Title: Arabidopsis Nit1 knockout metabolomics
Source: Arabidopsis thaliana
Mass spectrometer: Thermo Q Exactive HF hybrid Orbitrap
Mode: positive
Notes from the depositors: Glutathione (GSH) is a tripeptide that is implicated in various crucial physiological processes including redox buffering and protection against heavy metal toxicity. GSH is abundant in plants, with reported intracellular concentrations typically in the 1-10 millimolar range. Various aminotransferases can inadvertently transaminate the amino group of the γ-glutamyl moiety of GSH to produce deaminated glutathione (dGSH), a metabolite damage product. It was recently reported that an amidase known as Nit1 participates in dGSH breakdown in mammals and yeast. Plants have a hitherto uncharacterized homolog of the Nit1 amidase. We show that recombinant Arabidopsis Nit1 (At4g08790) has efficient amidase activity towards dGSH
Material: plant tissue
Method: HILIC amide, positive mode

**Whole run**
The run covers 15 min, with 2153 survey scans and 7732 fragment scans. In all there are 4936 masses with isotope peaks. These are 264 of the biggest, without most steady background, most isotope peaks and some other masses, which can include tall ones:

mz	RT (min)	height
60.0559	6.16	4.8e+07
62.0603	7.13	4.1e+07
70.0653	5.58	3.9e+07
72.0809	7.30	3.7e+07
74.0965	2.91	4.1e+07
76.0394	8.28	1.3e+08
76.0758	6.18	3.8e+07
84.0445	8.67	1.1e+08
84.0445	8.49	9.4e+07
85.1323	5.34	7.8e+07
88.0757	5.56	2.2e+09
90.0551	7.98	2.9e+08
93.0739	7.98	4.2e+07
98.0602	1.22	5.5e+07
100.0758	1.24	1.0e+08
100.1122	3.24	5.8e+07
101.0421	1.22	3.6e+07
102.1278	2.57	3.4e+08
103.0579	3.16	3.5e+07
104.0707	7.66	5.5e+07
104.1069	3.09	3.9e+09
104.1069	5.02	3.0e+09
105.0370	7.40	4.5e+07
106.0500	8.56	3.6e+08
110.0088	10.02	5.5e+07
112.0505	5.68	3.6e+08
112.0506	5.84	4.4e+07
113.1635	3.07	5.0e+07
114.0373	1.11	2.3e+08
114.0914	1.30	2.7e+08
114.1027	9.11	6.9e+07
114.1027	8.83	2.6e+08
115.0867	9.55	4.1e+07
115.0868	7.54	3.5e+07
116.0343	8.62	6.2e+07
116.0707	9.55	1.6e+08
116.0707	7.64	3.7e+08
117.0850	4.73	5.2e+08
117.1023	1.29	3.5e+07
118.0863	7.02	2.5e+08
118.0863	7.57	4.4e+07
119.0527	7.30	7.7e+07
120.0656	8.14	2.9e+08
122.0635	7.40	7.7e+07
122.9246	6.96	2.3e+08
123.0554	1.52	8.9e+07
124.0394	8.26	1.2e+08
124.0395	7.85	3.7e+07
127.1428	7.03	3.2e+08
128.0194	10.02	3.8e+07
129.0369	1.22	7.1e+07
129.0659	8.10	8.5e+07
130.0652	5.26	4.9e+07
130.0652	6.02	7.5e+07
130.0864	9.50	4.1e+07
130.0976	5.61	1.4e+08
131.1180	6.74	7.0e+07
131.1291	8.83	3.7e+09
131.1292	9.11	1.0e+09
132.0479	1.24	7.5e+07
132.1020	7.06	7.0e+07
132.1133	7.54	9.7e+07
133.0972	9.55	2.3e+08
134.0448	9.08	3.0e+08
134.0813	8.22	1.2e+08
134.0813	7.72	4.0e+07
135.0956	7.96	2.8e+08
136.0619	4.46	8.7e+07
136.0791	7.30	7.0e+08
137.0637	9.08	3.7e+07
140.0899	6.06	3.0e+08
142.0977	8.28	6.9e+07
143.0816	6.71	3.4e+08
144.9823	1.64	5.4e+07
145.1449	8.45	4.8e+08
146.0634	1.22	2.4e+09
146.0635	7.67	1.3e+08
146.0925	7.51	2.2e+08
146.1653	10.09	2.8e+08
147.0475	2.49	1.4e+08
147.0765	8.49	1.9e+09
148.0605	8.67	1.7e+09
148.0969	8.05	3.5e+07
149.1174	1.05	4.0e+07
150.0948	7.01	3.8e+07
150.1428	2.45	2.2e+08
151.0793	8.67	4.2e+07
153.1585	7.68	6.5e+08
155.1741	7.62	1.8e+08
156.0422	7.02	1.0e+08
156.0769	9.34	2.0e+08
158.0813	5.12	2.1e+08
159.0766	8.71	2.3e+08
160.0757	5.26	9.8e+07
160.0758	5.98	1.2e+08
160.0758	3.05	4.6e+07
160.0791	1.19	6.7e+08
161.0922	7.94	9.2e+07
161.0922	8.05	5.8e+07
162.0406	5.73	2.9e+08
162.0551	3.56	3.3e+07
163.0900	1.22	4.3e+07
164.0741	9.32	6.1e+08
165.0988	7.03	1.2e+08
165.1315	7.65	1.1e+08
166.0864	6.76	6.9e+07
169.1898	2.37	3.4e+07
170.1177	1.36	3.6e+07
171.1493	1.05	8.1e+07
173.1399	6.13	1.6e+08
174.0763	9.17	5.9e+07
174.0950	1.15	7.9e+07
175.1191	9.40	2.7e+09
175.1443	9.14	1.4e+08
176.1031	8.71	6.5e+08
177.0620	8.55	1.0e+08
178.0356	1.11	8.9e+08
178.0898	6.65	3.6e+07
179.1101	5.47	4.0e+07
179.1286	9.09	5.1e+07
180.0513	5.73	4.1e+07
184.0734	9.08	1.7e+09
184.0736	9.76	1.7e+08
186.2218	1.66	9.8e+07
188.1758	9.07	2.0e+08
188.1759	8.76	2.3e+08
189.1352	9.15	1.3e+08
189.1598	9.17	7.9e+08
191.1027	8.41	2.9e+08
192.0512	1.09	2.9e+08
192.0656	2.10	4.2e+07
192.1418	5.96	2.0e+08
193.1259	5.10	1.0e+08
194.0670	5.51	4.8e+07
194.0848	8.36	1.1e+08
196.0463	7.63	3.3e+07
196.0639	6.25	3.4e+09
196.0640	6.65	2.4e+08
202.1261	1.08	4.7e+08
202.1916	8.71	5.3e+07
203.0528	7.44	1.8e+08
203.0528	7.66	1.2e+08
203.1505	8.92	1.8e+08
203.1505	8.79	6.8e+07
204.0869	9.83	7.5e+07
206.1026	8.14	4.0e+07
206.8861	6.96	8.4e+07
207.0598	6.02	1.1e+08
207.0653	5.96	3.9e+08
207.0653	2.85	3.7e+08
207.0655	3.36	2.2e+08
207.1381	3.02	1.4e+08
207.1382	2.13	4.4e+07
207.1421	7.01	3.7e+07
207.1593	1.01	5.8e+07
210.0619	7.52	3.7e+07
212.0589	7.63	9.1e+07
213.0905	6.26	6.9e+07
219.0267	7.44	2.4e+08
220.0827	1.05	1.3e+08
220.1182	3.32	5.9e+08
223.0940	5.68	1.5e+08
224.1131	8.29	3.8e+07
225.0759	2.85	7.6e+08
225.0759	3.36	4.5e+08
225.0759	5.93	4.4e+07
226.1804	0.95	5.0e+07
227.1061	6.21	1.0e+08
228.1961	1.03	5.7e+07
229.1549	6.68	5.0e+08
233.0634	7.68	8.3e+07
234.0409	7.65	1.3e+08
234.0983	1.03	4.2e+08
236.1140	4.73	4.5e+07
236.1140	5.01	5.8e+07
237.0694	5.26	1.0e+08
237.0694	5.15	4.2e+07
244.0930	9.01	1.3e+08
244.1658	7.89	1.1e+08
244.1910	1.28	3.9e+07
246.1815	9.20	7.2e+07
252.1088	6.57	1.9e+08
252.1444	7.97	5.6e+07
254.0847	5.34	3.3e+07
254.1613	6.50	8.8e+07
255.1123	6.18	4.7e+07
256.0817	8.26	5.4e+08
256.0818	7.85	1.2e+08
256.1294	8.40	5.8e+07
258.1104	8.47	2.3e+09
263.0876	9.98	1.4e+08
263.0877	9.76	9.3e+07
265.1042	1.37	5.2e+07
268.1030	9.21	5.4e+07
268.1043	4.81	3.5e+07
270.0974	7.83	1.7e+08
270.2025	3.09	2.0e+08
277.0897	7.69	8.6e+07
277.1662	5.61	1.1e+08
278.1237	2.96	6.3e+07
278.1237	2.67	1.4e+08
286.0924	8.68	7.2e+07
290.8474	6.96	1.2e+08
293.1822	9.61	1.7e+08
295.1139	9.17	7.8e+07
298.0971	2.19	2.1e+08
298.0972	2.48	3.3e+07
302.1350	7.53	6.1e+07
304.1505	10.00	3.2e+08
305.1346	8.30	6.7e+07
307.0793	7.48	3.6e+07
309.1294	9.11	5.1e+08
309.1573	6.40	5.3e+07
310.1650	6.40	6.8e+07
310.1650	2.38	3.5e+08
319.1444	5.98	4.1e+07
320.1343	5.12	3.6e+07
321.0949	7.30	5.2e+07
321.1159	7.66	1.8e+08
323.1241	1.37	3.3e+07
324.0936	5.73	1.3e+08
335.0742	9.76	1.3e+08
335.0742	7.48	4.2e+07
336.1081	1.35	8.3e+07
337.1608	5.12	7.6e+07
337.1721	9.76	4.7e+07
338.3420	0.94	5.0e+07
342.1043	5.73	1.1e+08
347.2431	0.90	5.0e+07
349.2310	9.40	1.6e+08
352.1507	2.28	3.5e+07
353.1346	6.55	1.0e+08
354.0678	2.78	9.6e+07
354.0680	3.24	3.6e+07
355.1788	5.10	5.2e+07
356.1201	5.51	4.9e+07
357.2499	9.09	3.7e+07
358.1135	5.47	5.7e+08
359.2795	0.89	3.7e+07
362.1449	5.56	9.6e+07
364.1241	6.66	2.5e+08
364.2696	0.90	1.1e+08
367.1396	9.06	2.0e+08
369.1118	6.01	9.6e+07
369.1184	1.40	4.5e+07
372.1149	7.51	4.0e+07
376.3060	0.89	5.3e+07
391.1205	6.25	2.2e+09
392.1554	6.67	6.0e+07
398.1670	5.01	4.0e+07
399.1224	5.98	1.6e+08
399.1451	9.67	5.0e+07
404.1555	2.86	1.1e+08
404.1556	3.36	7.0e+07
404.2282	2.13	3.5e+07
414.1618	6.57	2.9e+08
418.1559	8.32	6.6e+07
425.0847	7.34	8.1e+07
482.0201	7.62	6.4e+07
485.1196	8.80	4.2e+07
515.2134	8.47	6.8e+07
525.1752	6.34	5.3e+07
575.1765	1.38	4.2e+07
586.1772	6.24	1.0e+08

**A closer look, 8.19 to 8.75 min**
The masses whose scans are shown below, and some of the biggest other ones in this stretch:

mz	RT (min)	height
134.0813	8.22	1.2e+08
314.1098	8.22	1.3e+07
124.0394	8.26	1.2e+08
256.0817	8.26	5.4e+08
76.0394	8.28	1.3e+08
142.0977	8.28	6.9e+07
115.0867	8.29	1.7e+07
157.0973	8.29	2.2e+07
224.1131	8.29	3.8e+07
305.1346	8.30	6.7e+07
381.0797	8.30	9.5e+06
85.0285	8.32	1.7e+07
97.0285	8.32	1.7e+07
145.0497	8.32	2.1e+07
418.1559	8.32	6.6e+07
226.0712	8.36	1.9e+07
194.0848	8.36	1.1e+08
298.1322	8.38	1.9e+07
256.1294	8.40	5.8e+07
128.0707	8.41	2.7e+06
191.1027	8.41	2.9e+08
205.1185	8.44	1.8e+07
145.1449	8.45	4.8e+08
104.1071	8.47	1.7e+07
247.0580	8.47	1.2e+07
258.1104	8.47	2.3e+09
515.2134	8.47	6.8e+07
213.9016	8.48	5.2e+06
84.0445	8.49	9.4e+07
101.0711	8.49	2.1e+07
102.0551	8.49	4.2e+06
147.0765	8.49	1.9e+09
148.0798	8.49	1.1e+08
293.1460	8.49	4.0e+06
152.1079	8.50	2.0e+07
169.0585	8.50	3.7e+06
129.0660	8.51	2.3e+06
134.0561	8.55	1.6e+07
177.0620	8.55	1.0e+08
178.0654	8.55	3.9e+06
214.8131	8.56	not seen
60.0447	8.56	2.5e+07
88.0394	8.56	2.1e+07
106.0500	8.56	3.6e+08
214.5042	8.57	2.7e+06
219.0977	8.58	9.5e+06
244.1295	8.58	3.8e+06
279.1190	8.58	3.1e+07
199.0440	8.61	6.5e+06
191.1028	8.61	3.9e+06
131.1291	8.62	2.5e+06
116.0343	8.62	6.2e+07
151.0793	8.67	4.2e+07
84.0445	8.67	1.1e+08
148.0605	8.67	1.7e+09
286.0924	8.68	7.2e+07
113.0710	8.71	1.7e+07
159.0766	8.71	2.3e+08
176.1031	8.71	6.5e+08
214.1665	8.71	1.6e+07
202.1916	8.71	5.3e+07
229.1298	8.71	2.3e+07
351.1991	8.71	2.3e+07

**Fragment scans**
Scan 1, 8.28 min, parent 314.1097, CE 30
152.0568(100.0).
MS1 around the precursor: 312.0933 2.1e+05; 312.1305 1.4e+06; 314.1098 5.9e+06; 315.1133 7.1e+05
The ion is C11H16N5O6+. A better scan would help confirm this. (p = 0.92).
Peak formulas, by exact mass: m/z 152.0568 C5H6N5O+ (loss of C6H10O5)

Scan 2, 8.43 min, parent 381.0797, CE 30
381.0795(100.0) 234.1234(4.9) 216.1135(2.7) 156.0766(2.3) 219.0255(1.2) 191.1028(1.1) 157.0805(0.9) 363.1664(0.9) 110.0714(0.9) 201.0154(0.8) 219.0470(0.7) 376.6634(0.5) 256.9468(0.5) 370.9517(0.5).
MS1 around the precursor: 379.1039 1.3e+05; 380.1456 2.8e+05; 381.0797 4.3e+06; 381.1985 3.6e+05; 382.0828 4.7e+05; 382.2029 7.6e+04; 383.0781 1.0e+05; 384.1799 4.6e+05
Ion formula probably C15H18NaO10+. A better scan would help confirm this.

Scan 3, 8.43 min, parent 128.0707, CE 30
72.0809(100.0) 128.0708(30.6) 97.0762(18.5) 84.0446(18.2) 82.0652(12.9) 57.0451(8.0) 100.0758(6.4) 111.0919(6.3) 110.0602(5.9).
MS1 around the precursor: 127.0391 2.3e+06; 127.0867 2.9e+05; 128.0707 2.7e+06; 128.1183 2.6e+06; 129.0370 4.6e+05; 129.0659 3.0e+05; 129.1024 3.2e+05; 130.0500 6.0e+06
The ion is C6H10NO2+. A better scan would help confirm this. (p = 0.93) The spectrum may be mixed.
Peak formulas, by exact mass: m/z 128.0708 C6H10NO2+ (precursor); m/z 110.0602 C6H8NO+ (loss of H2O); m/z 100.0758 C5H10NO+ (loss of CO); m/z 84.0446 C4H6NO+ (loss of C2H4O); m/z 82.0652 C5H8N+ (loss of CH2O2); m/z 72.0809 C4H10N+ (loss of C2O2)
Possible structures for C6H9NO2 [M+H]+ (probability): 5-propylidene-1,3-oxazolidin-2-one, CCC=C1CNC(=O)O1 (0.11); 6-oxa-3-azabicyclo[3.2.1]octan-4-one, O=C1NCC2COC1C2 (0.04); 4,4-dimethylpyrrolidine-2,3-dione, CC1(C)CNC(=O)C1=O (0.03); other (0.82)

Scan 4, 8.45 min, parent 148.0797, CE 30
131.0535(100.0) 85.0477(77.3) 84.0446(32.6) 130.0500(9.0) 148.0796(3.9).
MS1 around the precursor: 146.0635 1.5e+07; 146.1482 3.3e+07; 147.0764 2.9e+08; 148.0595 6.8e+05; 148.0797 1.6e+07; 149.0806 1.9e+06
Losses from the precursor: NH3 to 131.0535.

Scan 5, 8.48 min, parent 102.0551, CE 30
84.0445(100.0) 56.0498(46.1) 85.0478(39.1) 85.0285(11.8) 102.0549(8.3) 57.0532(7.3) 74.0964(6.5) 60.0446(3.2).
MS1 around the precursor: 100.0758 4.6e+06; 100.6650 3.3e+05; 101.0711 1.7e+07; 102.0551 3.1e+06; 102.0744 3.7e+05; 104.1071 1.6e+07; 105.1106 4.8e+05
C4H8NO2+; most likely C4H7NO2 as [M+H]+. No structure assigned. (p = 0.76).
Peak formulas, by exact mass: m/z 102.0549 C4H8NO2+ (precursor); m/z 85.0285 C4H5O2+ (loss of NH3); m/z 84.0445 C4H6NO+ (loss of H2O); m/z 56.0498 C3H6N+ (loss of CH2O2)

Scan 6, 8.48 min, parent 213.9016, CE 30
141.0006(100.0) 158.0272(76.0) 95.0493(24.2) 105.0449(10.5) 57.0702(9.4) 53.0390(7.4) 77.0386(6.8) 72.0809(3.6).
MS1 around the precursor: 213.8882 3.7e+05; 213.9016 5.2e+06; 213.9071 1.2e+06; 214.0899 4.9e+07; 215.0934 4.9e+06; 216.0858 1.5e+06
No annotation. The spectrum may be mixed.

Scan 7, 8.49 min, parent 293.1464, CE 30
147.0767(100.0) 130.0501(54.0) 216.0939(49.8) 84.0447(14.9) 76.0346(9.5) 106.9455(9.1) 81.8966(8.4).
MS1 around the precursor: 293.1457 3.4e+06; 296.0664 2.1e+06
The ion is C10H21N4O6+. A better scan would help confirm this. (p = 0.98).
Peak formulas, by exact mass: m/z 147.0767 C5H11N2O3+ (loss of C5H10N2O3); m/z 130.0501 C5H8NO3+ (loss of C5H13N3O3); m/z 84.0447 C4H6NO+

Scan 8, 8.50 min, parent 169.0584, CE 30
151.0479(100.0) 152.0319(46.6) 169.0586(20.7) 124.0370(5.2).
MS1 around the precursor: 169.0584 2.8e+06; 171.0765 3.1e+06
[M+Na]+ of C5H10N2O3: Glutamine, NC(=O)CCC(N)C(=O)O. (p = 0.94).
Peak formulas, by exact mass: m/z 169.0586 C5H10N2NaO3+ (precursor); m/z 152.0319 C5H7NNaO3+ (loss of NH3); m/z 151.0479 C5H8N2NaO2+ (loss of H2O); m/z 124.0370 C4H7NNaO2+ (loss of CH3NO)
Possible structures for C5H10N2O3 [M+Na]+ (probability): Glutamine, NC(=O)CCC(N)C(=O)O (0.94); other (0.06)

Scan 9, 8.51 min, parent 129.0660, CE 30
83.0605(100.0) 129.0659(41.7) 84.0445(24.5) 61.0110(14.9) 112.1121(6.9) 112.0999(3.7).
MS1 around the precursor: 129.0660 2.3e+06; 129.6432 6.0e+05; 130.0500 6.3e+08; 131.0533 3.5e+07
C5H9N2O2+; most likely C5H8N2O2 as [M+H]+. No structure assigned. (p = 0.74).
Peak formulas, by exact mass: m/z 129.0659 C5H9N2O2+ (precursor); m/z 84.0445 C4H6NO+ (loss of CH3NO); m/z 83.0605 C4H7N2+ (loss of CH2O2)
Possible structures for C5H8N2O2 [M+H]+ (probability): 2-Amino-4-cyanobutanoic acid, N#CCCC(N)C(=O)O (0.13); 5-amino-3,4-dihydro-2H-pyrrole-2-carboxylic acid, NC1=NC(C(=O)O)CC1 (0.10); N=C1CNC(C(=O)O)C1 (in silico) (0.07); other (0.70)

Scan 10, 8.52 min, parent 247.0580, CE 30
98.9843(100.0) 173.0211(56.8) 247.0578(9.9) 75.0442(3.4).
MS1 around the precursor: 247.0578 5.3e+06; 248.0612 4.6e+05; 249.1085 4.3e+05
[M+H]+ of C6H15O8P, probably glycero-3-phospho-(1'-glycerol), O=P(O)(OCC(O)CO)OCC(O)CO. (p = 0.72).
Peak formulas, by exact mass: m/z 247.0578 C6H16O8P+ (precursor); m/z 173.0211 C3H10O6P+ (loss of C3H6O2); m/z 98.9843 H4O4P+ (loss of C6H12O4)
Possible structures for C6H15O8P [M+H]+ (probability): glycero-3-phospho-(1'-glycerol), O=P(O)(OCC(O)CO)OCC(O)CO (0.72); O=P(O)(OCC(O)CO)OC(CO)CO (0.04); other (0.24)

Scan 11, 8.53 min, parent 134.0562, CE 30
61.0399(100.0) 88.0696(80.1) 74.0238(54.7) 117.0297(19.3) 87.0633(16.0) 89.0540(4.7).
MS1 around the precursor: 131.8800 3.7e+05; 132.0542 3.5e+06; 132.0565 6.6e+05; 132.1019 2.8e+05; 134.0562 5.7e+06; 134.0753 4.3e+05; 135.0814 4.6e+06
[M+H]+ of C3H7N3O3; best candidate, uncertain: 2-ureidoglycine, NC(=O)NC(N)C(=O)O. (p = 0.56).
Peak formulas, by exact mass: m/z 117.0297 C3H5N2O3+ (loss of NH3); m/z 74.0238 C2H4NO2+ (loss of CH4N2O)
Possible structures for C3H7N3O3 [M+H]+ (probability): 2-ureidoglycine, NC(=O)NC(N)C(=O)O (0.56); 2-(carbamoylamino)-2-hydroxyacetamide, NC(=O)NC(O)C(N)=O (0.09); other (0.35)

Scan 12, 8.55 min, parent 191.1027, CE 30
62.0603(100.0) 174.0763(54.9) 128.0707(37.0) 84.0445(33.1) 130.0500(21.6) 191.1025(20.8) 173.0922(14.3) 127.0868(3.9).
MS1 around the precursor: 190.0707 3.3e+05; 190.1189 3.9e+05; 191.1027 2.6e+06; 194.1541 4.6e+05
[M+H]+ of C7H14N2O4; best candidate, uncertain: n5-(2-hydroxyethyl)-l-glutamine, NC(CCC(=O)NCCO)C(=O)O. (p = 0.65).
Peak formulas, by exact mass: m/z 191.1025 C7H15N2O4+ (precursor); m/z 174.0763 C7H12NO4+ (loss of NH3); m/z 173.0922 C7H13N2O3+ (loss of H2O); m/z 130.0500 C5H8NO3+ (loss of C2H7NO); m/z 128.0707 C6H10NO2+ (loss of CH5NO2); m/z 84.0445 C4H6NO+ (loss of C3H9NO3); m/z 62.0603 C2H8NO+ (loss of C5H7NO3)
Possible structures for C7H14N2O4 [M+H]+ (probability): n5-(2-hydroxyethyl)-l-glutamine, NC(CCC(=O)NCCO)C(=O)O (0.65); 2-amino-5-(2-aminoethoxy)-5-oxopentanoic acid, NCCOC(=O)CCC(N)C(=O)O (0.12); other (0.23)

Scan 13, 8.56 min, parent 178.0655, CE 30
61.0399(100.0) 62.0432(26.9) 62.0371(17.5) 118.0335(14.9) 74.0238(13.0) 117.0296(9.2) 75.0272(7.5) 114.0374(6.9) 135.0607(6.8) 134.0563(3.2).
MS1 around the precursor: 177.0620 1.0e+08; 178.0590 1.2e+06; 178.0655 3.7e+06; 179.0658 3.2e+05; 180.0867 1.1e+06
[M+H]+ of C4H8N4O4, probably Allantoic acid, NC(=O)NC(NC(N)=O)C(=O)O. What was isolated is the M+1 isotope of that ion. (p = 0.84)

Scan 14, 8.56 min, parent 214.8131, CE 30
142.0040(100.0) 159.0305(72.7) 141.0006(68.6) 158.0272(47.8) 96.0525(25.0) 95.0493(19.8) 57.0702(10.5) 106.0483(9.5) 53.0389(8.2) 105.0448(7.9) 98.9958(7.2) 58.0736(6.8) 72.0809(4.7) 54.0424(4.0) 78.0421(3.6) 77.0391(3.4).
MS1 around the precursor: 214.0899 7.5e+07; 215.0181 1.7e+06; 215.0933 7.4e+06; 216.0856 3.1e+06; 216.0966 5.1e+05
Not annotated.

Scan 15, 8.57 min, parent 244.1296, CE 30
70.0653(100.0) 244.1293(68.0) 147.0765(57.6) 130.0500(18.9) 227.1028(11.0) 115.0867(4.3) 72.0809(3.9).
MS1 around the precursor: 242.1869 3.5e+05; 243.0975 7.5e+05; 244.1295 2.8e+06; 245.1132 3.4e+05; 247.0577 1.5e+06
[M+H]+ of C10H17N3O4; probably Pro-Gln, NC(=O)CCC(NC(=O)C1CCCN1)C(=O)O or a near isomer. (p = 0.83).
Peak formulas, by exact mass: m/z 244.1293 C10H18N3O4+ (precursor); m/z 227.1028 C10H15N2O4+ (loss of NH3); m/z 147.0765 C5H11N2O3+ (loss of C5H7NO); m/z 130.0500 C5H8NO3+ (loss of C5H10N2O); m/z 115.0867 C5H11N2O+ (loss of C5H7NO3); m/z 70.0653 C4H8N+ (loss of C6H10N2O4)

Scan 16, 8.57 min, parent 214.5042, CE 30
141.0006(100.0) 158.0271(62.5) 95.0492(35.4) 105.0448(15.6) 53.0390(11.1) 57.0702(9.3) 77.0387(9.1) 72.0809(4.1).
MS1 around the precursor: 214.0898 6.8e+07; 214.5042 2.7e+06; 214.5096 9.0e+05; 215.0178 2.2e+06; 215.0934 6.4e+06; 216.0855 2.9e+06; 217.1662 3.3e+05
No confident match or formula. The spectrum may be mixed.

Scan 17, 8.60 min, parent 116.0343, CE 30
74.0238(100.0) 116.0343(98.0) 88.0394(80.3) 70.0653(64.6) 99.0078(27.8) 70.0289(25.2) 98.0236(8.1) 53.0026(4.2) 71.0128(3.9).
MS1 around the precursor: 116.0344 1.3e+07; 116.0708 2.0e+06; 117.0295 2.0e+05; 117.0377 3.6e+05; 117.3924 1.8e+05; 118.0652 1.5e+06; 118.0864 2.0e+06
The ion is C4H6NO3+. (p = 1.00).
Peak formulas, by exact mass: m/z 116.0343 C4H6NO3+ (precursor); m/z 99.0078 C4H3O3+ (loss of NH3); m/z 98.0236 C4H4NO2+ (loss of H2O); m/z 88.0394 C3H6NO2+ (loss of CO); m/z 74.0238 C2H4NO2+ (loss of C2H2O); m/z 70.0289 C3H4NO+ (loss of CH2O2); m/z 53.0026 C3HO+ (loss of CH5NO2)

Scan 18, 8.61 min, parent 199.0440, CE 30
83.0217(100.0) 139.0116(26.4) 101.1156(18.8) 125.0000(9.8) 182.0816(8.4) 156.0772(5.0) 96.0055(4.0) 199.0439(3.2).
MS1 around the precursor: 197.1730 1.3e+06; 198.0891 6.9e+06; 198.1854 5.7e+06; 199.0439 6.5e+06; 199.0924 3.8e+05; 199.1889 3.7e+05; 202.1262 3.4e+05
[M+Na]+ of C4H8N4O4, probably Allantoic acid, NC(=O)NC(NC(N)=O)C(=O)O. (p = 0.87).
Peak formulas, by exact mass: m/z 199.0439 C4H8N4NaO4+ (precursor); m/z 139.0116 C3H4N2NaO3+ (loss of CH4N2O)
Possible structures for C4H8N4O4 [M+Na]+ (probability): Allantoic acid, NC(=O)NC(NC(N)=O)C(=O)O (0.87); other (0.13)

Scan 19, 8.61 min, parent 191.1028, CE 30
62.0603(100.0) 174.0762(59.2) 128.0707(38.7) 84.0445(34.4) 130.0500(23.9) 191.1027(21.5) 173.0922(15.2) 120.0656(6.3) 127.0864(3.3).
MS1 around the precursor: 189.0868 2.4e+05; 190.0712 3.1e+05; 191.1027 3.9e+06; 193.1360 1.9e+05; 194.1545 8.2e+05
[M+H]+ of C7H14N2O4; best candidate, uncertain: n5-(2-hydroxyethyl)-l-glutamine, NC(CCC(=O)NCCO)C(=O)O. (p = 0.65). Class: Carboxylic acids and derivatives.
Peak formulas, by exact mass: m/z 191.1027 C7H15N2O4+ (precursor); m/z 174.0762 C7H12NO4+ (loss of NH3); m/z 173.0922 C7H13N2O3+ (loss of H2O); m/z 130.0500 C5H8NO3+ (loss of C2H7NO); m/z 128.0707 C6H10NO2+ (loss of CH5NO2); m/z 120.0656 C4H10NO3+ (loss of C3H5NO); m/z 84.0445 C4H6NO+ (loss of C3H9NO3); m/z 62.0603 C2H8NO+ (loss of C5H7NO3)
Possible structures for C7H14N2O4 [M+H]+ (probability): n5-(2-hydroxyethyl)-l-glutamine, NC(CCC(=O)NCCO)C(=O)O (0.65); 2-amino-5-(2-aminoethoxy)-5-oxopentanoic acid, NCCOC(=O)CCC(N)C(=O)O (0.12); other (0.23)

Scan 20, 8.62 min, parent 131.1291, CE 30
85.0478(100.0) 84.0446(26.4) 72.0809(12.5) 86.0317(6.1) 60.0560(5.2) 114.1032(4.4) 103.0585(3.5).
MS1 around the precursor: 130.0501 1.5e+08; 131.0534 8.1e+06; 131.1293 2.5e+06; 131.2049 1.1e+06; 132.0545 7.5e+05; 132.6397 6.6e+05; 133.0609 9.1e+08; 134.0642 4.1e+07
The ion is C5H15N4+. Some main peaks are unassigned, so the spectrum may be mixed. The spectrum may be mixed.

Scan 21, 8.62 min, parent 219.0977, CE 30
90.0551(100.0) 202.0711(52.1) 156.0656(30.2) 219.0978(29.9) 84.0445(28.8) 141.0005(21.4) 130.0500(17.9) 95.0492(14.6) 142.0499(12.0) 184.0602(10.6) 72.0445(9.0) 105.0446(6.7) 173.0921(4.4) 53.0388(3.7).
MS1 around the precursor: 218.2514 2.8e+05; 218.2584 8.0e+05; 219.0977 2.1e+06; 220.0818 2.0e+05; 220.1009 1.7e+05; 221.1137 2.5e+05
[M+H]+ of C8H14N2O5, probably gamma-glutamyl-beta-alanine, NC(CCC(=O)NCCC(=O)O)C(=O)O. (p = 0.78).
Peak formulas, by exact mass: m/z 219.0978 C8H15N2O5+ (precursor); m/z 202.0711 C8H12NO5+ (loss of NH3); m/z 184.0602 C8H10NO4+ (loss of H2O + NH3); m/z 173.0921 C7H13N2O3+ (loss of CH2O2); m/z 156.0656 C7H10NO3+ (loss of CH5NO2); m/z 142.0499 C6H8NO3+ (loss of C2H7NO2); m/z 130.0500 C5H8NO3+ (loss of C3H7NO2); m/z 105.0446 C6H5N2+; m/z 95.0492 C6H7O+ (loss of C2H8N2O4); m/z 90.0551 C3H8NO2+ (loss of C5H7NO3); m/z 84.0445 C4H6NO+ (loss of C4H9NO4); m/z 72.0445 C3H6NO+ (loss of C5H9NO4)
Possible structures for C8H14N2O5 [M+H]+ (probability): gamma-glutamyl-beta-alanine, NC(CCC(=O)NCCC(=O)O)C(=O)O (0.78); CC(NC(=O)CCC(N)C(=O)O)C(=O)O (0.04); other (0.18)

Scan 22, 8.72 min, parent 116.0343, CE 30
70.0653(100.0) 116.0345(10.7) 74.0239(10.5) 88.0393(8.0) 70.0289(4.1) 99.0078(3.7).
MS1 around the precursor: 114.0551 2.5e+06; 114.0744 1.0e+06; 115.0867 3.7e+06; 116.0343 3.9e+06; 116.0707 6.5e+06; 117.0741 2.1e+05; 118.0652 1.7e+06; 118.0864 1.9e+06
The ion is C4H6NO3+. Some main peaks are unassigned, so the spectrum may be mixed. The spectrum may be mixed.

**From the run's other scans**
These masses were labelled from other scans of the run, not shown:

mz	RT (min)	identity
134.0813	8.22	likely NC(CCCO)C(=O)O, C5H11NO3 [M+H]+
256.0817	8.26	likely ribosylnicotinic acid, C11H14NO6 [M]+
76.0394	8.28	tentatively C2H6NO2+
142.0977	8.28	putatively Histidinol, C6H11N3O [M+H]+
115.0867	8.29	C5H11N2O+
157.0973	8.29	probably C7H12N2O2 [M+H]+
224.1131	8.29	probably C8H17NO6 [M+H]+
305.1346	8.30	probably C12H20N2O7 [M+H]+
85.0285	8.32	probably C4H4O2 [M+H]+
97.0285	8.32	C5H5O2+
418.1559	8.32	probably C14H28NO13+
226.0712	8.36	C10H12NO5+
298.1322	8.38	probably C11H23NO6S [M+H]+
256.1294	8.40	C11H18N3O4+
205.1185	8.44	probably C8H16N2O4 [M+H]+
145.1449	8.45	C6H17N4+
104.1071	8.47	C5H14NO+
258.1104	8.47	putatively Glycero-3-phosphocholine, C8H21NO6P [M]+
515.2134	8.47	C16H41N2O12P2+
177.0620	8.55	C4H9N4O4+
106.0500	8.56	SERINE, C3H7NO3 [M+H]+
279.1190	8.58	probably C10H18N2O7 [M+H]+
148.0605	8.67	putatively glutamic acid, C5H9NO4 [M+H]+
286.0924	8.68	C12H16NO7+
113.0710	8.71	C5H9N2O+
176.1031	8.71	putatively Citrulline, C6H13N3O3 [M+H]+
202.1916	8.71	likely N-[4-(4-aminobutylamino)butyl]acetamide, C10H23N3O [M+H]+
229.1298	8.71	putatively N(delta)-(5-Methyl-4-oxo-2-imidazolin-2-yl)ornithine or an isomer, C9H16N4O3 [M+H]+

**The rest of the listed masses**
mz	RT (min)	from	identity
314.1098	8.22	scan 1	probably C11H16N5O6+
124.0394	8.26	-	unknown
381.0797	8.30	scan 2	tentatively C15H18NaO10+
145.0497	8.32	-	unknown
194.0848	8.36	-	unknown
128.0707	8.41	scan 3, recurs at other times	probably C6H10NO2+ (the spectrum may be mixed) (perhaps background, or a peak's tail)
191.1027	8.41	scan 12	tentatively n5-(2-hydroxyethyl)-l-glutamine, C7H14N2O4 [M+H]+
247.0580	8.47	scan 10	likely glycero-3-phospho-(1'-glycerol), C6H15O8P [M+H]+
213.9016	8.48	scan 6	unknown
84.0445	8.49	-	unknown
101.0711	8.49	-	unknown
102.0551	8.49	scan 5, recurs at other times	probably C4H7NO2 [M+H]+ (perhaps background, or a peak's tail)
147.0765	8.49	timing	probably [M+H]+ of the molecule that gives 169.0585 (Glutamine)
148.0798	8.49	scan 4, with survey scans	probably an isotope peak of 147.0765
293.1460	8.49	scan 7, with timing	probably [2M+H]+ of the molecule that gives 169.0585 (Glutamine)
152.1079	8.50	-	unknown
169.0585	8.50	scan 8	Glutamine, C5H10N2O3 [M+Na]+
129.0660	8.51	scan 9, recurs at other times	probably C5H8N2O2 [M+H]+ (perhaps background, or a peak's tail)
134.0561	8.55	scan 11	tentatively 2-ureidoglycine, C3H7N3O3 [M+H]+
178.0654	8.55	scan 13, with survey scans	probably an isotope peak of 177.0620
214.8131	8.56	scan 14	unknown
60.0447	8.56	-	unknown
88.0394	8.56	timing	probably [M+H-H2O]+ of the molecule that gives 106.0500 (SERINE)
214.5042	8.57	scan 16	unknown
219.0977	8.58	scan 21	likely gamma-glutamyl-beta-alanine, C8H14N2O5 [M+H]+
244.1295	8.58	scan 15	likely Pro-Gln or an isomer, C10H17N3O4 [M+H]+
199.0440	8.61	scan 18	likely Allantoic acid, C4H8N4O4 [M+Na]+
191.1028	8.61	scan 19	tentatively n5-(2-hydroxyethyl)-l-glutamine, C7H14N2O4 [M+H]+
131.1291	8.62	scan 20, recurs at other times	probably C5H15N4+ (the spectrum may be mixed) (perhaps background, or a peak's tail)
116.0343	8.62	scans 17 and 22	C4H6NO3+
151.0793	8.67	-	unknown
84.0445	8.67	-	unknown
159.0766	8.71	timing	probably [M+H-NH3]+ of the molecule that gives 176.1031 (putatively Citrulline)
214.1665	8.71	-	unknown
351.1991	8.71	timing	probably [2M+H]+ of the molecule that gives 176.1031 (putatively Citrulline)

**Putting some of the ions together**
- At 8.50 min, 3 masses probably come from one molecule, Glutamine (C5H10N2O3): 169.0585 [M+Na]+, 147.0765 [M+H]+ and 293.1460 [2M+H]+.
- At 8.56 min, 2 masses probably come from one molecule, SERINE (C3H7NO3): 106.0500 [M+H]+ and 88.0394 [M+H-H2O]+.
- At 8.71 min, 3 masses probably come from one molecule, putatively Citrulline (C6H13N3O3): 176.1031 [M+H]+, 351.1991 [2M+H]+ and 159.0766 [M+H-NH3]+.